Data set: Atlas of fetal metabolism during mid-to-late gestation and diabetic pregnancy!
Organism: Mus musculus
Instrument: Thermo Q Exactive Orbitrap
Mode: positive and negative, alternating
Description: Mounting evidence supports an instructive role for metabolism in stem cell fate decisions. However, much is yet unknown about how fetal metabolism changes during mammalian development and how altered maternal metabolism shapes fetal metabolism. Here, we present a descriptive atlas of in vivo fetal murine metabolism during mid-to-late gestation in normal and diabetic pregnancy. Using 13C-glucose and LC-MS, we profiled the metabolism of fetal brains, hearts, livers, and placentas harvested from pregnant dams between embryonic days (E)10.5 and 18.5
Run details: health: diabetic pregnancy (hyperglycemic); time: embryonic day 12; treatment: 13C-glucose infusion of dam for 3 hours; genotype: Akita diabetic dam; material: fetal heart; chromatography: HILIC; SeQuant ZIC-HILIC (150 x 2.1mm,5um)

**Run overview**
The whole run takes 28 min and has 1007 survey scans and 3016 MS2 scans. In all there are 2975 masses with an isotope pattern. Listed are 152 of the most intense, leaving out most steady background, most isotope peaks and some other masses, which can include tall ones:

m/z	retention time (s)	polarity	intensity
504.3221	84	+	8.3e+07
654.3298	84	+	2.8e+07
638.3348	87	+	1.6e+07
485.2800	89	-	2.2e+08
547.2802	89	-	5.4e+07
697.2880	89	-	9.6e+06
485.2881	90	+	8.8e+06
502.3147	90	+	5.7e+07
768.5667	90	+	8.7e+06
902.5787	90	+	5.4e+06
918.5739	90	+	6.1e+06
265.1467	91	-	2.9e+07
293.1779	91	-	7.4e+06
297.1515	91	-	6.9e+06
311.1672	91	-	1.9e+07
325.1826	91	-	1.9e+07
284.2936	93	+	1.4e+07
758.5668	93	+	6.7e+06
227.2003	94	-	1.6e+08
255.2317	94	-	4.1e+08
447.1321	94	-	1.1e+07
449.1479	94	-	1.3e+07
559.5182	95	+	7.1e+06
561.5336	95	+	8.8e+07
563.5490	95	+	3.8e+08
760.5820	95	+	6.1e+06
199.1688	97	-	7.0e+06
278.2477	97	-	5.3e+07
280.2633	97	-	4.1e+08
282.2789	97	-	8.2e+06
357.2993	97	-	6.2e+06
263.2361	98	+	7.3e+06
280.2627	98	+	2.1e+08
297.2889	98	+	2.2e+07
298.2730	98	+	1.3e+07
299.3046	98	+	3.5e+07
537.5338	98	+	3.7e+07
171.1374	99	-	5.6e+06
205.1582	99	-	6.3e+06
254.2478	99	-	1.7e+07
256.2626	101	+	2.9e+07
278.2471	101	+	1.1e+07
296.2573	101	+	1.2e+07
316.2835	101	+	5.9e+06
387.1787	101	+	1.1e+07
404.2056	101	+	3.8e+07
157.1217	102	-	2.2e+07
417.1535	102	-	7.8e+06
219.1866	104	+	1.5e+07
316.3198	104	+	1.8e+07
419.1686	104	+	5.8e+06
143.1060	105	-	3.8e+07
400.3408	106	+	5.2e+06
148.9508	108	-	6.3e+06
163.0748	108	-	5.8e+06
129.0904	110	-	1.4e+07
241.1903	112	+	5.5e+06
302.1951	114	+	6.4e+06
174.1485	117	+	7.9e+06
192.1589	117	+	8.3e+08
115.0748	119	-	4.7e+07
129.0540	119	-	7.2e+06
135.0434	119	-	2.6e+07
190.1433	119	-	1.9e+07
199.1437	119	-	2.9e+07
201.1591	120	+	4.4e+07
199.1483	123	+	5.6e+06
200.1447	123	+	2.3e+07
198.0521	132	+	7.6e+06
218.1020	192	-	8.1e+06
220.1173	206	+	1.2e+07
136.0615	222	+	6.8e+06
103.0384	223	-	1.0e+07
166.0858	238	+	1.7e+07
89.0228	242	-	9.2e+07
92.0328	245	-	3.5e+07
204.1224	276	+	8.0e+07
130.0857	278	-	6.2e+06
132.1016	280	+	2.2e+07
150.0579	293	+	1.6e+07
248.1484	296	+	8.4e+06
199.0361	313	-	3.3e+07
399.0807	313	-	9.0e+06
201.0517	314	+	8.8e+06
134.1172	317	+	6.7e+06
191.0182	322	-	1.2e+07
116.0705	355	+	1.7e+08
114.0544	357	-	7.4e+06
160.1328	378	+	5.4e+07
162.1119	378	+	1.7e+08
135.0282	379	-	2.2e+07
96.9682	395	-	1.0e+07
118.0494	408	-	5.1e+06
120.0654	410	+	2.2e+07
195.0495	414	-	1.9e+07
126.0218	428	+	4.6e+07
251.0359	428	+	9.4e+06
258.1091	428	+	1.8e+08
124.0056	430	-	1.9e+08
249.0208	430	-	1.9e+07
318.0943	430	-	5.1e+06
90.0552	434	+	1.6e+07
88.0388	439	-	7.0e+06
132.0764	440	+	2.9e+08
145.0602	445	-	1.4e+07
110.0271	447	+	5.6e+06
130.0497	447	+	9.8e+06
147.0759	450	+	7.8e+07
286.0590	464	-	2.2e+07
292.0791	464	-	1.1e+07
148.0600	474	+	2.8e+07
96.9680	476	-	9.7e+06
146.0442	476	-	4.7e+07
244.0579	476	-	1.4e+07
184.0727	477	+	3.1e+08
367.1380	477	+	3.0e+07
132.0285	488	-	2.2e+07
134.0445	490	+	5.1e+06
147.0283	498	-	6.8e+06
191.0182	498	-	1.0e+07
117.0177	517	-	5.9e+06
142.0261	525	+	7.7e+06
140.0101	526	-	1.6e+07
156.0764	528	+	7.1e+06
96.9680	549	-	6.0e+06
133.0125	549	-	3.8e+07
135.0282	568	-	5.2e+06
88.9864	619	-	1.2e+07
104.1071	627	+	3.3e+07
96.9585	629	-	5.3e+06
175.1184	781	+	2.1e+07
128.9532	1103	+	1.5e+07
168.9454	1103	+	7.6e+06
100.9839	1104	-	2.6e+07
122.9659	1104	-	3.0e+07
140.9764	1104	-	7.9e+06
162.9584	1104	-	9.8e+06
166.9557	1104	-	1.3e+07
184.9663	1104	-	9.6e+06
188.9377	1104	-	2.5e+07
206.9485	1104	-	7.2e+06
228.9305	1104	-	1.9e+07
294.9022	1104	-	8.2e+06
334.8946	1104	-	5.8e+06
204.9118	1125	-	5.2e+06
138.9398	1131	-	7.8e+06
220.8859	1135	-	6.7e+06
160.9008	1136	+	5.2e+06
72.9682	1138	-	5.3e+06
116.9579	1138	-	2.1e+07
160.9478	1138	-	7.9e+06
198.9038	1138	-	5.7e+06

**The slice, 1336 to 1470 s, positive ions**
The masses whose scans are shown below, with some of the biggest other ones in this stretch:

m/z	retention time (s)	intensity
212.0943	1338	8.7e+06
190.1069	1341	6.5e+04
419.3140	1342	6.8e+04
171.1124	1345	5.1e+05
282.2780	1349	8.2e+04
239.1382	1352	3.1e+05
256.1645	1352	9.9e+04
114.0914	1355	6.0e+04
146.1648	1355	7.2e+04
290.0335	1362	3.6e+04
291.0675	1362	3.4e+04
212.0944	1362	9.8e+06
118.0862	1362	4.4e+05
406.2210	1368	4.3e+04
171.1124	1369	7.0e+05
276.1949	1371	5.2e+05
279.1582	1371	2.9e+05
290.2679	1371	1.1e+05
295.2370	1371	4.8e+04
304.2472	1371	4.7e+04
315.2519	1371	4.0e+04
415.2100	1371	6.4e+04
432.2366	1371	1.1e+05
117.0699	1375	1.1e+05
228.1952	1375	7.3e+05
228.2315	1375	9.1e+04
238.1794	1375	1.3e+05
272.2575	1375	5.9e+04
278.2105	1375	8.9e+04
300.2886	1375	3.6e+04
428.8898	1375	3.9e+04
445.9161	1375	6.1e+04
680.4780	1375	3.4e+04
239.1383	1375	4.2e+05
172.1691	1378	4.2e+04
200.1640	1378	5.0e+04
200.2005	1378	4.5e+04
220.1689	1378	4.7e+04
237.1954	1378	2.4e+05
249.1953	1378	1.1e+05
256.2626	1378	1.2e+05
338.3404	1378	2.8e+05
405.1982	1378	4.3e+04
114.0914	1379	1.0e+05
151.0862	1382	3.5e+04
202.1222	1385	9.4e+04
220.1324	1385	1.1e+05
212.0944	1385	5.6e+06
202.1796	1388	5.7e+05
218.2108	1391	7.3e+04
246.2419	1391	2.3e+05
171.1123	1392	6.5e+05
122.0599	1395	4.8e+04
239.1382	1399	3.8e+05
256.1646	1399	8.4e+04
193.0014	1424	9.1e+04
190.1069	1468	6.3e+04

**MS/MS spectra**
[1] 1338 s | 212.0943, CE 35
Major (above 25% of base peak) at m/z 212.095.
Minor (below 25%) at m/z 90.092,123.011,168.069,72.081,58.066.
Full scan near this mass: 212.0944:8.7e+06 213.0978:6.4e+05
Ion formula C7H18NO4S+; adduct and structure open.
Peak formulas, by exact mass:
  58.066 C3H8N+
  72.081 C4H10N+
  90.092 C4H12NO+
  123.011 C3H7O3S+
  168.069 C5H14NO3S+
  212.095 precursor

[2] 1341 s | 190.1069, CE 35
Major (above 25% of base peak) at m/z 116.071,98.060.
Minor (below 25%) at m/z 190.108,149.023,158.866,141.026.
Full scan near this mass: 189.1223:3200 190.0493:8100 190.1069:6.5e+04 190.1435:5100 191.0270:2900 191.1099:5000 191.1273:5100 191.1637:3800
Ion formula C8H16NO4+; adduct and structure open.
Peak formulas, by exact mass:
  98.060 C5H8NO+
  116.071 C5H10NO2+
  190.108 precursor

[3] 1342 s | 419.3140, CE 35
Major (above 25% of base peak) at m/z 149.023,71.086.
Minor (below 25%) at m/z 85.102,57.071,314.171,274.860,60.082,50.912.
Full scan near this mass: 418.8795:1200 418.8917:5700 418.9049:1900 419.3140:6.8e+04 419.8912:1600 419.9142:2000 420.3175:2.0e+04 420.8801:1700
Ion formula C26H43O4+; adduct and structure open. Likely class: Benzene and substituted derivatives.
Peak formulas, by exact mass:
  57.071 C4H9+
  71.086 C5H11+
  85.102 C6H13+
  149.023 C8H5O3+

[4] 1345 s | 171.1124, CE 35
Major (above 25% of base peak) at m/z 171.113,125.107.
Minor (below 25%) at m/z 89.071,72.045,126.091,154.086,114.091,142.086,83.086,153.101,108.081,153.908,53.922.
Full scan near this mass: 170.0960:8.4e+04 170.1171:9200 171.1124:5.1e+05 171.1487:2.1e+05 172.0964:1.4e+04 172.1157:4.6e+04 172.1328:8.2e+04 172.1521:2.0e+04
Ion formula C8H15N2O2+; adduct and structure open.
Peak formulas, by exact mass:
  72.045 C3H6NO+
  83.086 C6H11+
  89.071 C3H9N2O+
  108.081 C7H10N+
  114.091 C6H12NO+
  125.107 C7H13N2+
  126.091 C7H12NO+
  142.086 C7H12NO2+
  154.086 C8H12NO2+
  171.113 precursor
Possible structures for C8H14N2O2 [M+H]+ (probability):
  1,5-diazecane-2,6-dione, O=C1CCCCNC(=O)CCN1, p=0.10
  something else, p=0.90

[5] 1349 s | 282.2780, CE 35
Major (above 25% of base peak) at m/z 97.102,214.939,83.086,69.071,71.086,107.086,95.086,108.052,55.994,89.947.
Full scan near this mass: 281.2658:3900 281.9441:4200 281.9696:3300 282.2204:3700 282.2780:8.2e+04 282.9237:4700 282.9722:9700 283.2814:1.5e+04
Ion formula C18H36NO+; adduct and structure open.
Peak formulas, by exact mass:
  69.071 C5H9+
  71.086 C5H11+
  83.086 C6H11+
  95.086 C7H11+
  97.102 C7H13+
  107.086 C8H11+

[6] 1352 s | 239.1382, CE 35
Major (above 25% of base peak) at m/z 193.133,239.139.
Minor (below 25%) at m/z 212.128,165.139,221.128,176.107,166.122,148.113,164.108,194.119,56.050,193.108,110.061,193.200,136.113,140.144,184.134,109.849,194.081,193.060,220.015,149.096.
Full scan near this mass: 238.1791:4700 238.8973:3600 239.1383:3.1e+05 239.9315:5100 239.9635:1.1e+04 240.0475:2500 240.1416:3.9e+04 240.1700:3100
Ion formula C12H19N2O3+; adduct and structure open. Likely class: Carboxylic acids and derivatives.
Peak formulas, by exact mass:
  148.113 C10H14N+
  164.108 C10H14NO+
  165.139 C10H17N2+
  166.122 C10H16NO+
  176.107 C11H14NO+
  193.133 C11H17N2O+
  194.119 C11H16NO2+
  212.128 C11H18NO3+
  221.128 C12H17N2O2+
  239.139 precursor

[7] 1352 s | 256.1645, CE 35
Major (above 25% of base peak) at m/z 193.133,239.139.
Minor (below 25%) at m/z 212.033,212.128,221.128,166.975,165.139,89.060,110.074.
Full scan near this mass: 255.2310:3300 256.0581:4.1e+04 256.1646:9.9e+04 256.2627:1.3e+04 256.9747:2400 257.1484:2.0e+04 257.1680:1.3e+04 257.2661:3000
Ion C12H22N3O3+, likely [M+NH4]+ of C12H18N2O3; structure open.
Peak formulas, by exact mass:
  165.139 C10H17N2+
  193.133 C11H17N2O+
  212.128 C11H18NO3+
  221.128 C12H17N2O2+
  239.139 C12H19N2O3+

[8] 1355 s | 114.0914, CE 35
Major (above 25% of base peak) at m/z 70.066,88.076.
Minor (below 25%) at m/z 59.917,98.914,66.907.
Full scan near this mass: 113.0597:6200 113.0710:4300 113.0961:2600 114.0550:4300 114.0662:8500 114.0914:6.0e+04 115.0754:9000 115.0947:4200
Ion formula C6H12NO+; adduct and structure open.
Peak formulas, by exact mass:
  70.066 C4H8N+
  88.076 C4H10NO+
Possible structures for C6H11NO [M+H]+ (probability):
  2,4,5-trimethyl-2,5-dihydro-1,3-oxazole, CC1=NC(C)OC1C, p=0.26
  something else, p=0.74

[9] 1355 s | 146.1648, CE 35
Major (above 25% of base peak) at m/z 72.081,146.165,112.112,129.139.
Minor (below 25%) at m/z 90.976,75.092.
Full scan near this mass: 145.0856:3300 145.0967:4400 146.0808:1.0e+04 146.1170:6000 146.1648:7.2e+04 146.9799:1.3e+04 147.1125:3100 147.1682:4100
spermidine, NCCCCNCCCN or a close isomer (C7H19N3, [M+H]+). Likely class: Organonitrogen compounds.
Peak formulas, by exact mass:
  72.081 C4H10N+
  75.092 C3H11N2+
  129.139 C7H17N2+
  146.165 precursor
Possible structures for C7H19N3 [M+H]+ (probability):
  spermidine, NCCCCNCCCN, p=0.45
  something else, p=0.55

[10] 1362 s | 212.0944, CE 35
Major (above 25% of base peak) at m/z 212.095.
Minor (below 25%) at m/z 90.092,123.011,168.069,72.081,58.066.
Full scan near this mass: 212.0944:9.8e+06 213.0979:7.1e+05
Ion formula C7H18NO4S+; adduct and structure open. Likely class: Organic sulfonic acids and derivatives.
Peak formulas, by exact mass:
  58.066 C3H8N+
  72.081 C4H10N+
  90.092 C4H12NO+
  123.011 C3H7O3S+
  168.069 C5H14NO3S+
  212.095 precursor

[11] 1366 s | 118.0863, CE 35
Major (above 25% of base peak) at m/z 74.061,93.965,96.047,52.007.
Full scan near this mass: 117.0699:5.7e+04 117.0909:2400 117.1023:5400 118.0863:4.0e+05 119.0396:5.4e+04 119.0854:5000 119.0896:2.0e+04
Ion formula probably C5H12NO2+. Some main peaks are unassigned, so the spectrum may be mixed.

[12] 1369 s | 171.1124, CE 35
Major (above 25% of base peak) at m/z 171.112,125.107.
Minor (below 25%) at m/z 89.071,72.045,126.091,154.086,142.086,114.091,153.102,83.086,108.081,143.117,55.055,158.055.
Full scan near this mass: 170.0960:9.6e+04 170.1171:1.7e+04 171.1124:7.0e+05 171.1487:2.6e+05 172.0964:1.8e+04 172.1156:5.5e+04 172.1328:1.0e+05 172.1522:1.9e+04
Ion formula C8H15N2O2+; adduct and structure open.
Peak formulas, by exact mass:
  72.045 C3H6NO+
  83.086 C6H11+
  89.071 C3H9N2O+
  108.081 C7H10N+
  114.091 C6H12NO+
  125.107 C7H13N2+
  126.091 C7H12NO+
  142.086 C7H12NO2+
  153.102 C8H13N2O+
  154.086 C8H12NO2+
  171.112 precursor
Possible structures for C8H14N2O2 [M+H]+ (probability):
  1,5-diazecane-2,6-dione, O=C1CCCCNC(=O)CCN1, p=0.10
  something else, p=0.90

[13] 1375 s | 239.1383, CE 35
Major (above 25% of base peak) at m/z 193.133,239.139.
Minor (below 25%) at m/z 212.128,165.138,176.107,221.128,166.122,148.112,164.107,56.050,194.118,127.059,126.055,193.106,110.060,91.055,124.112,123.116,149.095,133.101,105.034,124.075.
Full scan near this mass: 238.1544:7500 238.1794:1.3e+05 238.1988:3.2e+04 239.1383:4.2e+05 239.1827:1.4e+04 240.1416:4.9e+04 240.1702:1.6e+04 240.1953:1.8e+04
Ion formula C12H19N2O3+; adduct and structure open.
Peak formulas, by exact mass:
  56.050 C3H6N+
  148.112 C10H14N+
  164.107 C10H14NO+
  165.138 C10H17N2+
  166.122 C10H16NO+
  176.107 C11H14NO+
  193.133 C11H17N2O+
  212.128 C11H18NO3+
  221.128 C12H17N2O2+
  239.139 precursor
Possible structures for C12H18N2O3 [M+H]+ (probability):
  O=C(O)C1C2CNCC(C2)C2CCCC(=O)N21, p=0.04
  2-amino-6-(2-formyl-5-methylpyrrol-1-yl)hexanoic acid, Cc1ccc(C=O)n1CCCCC(N)C(=O)O (in silico), p=0.04
  O=C(O)C1CC2(CN1)CC1(CCCC1)NC2=O, p=0.03
  something else, p=0.89

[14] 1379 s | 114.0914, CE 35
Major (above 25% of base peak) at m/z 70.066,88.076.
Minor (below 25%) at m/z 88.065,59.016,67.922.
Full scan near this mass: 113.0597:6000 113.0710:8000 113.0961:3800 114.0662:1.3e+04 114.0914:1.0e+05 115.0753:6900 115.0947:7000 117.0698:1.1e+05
Ion formula C6H12NO+; adduct and structure open.
Peak formulas, by exact mass:
  70.066 C4H8N+
  88.076 C4H10NO+
Possible structures for C6H11NO [M+H]+ (probability):
  2,4,5-trimethyl-2,5-dihydro-1,3-oxazole, CC1=NC(C)OC1C, p=0.26
  something else, p=0.74

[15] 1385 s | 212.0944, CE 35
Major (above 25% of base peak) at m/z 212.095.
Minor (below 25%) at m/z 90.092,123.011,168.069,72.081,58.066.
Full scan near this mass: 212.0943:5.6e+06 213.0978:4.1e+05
Ion formula C7H18NO4S+; adduct and structure open. Likely class: Organic sulfonic acids and derivatives.
Peak formulas, by exact mass:
  58.066 C3H8N+
  72.081 C4H10N+
  90.092 C4H12NO+
  123.011 C3H7O3S+
  168.069 C5H14NO3S+
  212.095 precursor

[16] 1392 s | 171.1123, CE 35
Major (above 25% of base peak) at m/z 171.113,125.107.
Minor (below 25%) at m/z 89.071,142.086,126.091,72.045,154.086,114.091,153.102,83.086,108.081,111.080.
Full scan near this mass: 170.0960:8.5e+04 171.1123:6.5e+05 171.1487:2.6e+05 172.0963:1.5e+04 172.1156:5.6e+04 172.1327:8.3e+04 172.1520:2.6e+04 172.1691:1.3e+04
Ion formula C8H15N2O2+; adduct and structure open.
Peak formulas, by exact mass:
  72.045 C3H6NO+
  83.086 C6H11+
  89.071 C3H9N2O+
  108.081 C7H10N+
  114.091 C6H12NO+
  125.107 C7H13N2+
  126.091 C7H12NO+
  142.086 C7H12NO2+
  153.102 C8H13N2O+
  154.086 C8H12NO2+
  171.113 precursor
Possible structures for C8H14N2O2 [M+H]+ (probability):
  1,5-diazecane-2,6-dione, O=C1CCCCNC(=O)CCN1, p=0.10
  something else, p=0.90

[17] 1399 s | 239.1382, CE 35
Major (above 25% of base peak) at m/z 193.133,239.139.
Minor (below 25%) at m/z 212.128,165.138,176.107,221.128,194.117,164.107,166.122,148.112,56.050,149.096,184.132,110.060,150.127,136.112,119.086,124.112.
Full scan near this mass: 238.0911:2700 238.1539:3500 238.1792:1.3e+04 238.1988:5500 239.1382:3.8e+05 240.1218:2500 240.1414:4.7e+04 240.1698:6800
Ion formula C12H19N2O3+; adduct and structure open.
Peak formulas, by exact mass:
  56.050 C3H6N+
  148.112 C10H14N+
  164.107 C10H14NO+
  165.138 C10H17N2+
  166.122 C10H16NO+
  176.107 C11H14NO+
  193.133 C11H17N2O+
  194.117 C11H16NO2+
  212.128 C11H18NO3+
  221.128 C12H17N2O2+
  239.139 precursor

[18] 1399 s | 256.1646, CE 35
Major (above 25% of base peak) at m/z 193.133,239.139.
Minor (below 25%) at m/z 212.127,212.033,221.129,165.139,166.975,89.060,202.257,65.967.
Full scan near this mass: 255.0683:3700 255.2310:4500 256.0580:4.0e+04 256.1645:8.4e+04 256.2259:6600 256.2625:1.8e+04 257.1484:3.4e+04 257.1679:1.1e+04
Ion C12H22N3O3+, likely [M+NH4]+ of C12H18N2O3; structure open.
Peak formulas, by exact mass:
  165.139 C10H17N2+
  193.133 C11H17N2O+
  212.127 C11H18NO3+
  221.129 C12H17N2O2+
  239.139 C12H19N2O3+

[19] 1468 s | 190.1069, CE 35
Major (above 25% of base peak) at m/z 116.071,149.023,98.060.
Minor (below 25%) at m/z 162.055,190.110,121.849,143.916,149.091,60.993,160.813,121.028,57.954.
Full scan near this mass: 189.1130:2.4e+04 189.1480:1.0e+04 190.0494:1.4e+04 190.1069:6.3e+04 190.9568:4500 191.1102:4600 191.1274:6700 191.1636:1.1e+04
Ion formula C8H16NO4+; adduct and structure open. Likely class: Carboxylic acids and derivatives. This scan alone may not settle the call.
Peak formulas, by exact mass:
  60.993 CHO3+
  98.060 C5H8NO+
  116.071 C5H10NO2+
  190.110 precursor

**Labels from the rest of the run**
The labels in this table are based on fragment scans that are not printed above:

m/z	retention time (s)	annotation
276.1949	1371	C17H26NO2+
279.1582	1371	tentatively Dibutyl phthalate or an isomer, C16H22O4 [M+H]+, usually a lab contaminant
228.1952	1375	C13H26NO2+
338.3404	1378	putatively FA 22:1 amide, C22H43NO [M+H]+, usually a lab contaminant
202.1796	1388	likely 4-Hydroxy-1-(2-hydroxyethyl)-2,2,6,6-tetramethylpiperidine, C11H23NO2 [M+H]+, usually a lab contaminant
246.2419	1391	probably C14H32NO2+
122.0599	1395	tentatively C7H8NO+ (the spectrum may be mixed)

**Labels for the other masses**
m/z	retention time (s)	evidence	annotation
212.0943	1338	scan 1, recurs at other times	C7H18NO4S+ (perhaps background, or a peak's tail)
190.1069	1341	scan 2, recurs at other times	C8H16NO4+ (perhaps background, or a peak's tail)
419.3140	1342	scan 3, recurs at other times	C26H43O4+ (perhaps background, or a peak's tail)
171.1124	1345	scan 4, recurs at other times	C8H15N2O2+ (perhaps background, or a peak's tail)
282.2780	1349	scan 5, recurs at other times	C18H36NO+ (perhaps background, or a peak's tail)
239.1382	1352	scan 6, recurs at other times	C12H19N2O3+ (perhaps background, or a peak's tail)
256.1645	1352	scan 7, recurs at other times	probably C12H18N2O3 [M+NH4]+ (perhaps background, or a peak's tail)
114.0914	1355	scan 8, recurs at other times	C6H12NO+ (perhaps background, or a peak's tail)
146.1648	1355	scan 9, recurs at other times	spermidine or an isomer, C7H19N3 [M+H]+ (perhaps background, or a peak's tail)
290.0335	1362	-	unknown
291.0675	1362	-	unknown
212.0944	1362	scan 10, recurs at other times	C7H18NO4S+ (perhaps background, or a peak's tail)
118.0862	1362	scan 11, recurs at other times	tentatively C5H12NO2+ (the spectrum may be mixed) (perhaps background, or a peak's tail)
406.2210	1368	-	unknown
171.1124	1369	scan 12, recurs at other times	C8H15N2O2+ (perhaps background, or a peak's tail)
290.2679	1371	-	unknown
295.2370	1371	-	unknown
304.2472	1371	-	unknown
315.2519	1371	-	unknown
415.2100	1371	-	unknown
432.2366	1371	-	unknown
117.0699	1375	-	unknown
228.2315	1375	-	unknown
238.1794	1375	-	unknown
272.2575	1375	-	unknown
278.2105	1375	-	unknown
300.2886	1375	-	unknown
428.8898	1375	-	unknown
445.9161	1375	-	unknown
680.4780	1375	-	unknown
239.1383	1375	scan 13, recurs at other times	C12H19N2O3+ (perhaps background, or a peak's tail)
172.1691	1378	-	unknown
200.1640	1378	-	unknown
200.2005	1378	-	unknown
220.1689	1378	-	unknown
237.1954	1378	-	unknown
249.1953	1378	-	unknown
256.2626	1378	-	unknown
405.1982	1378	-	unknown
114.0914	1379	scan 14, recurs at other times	C6H12NO+ (perhaps background, or a peak's tail)
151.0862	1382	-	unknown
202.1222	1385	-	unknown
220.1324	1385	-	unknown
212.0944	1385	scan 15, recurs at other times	C7H18NO4S+ (perhaps background, or a peak's tail)
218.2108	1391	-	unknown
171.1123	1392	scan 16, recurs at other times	C8H15N2O2+ (perhaps background, or a peak's tail)
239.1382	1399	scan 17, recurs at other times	C12H19N2O3+ (perhaps background, or a peak's tail)
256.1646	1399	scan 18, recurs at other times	probably C12H18N2O3 [M+NH4]+ (perhaps background, or a peak's tail)
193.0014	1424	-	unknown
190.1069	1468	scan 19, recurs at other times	probably C8H16NO4+ (perhaps background, or a peak's tail)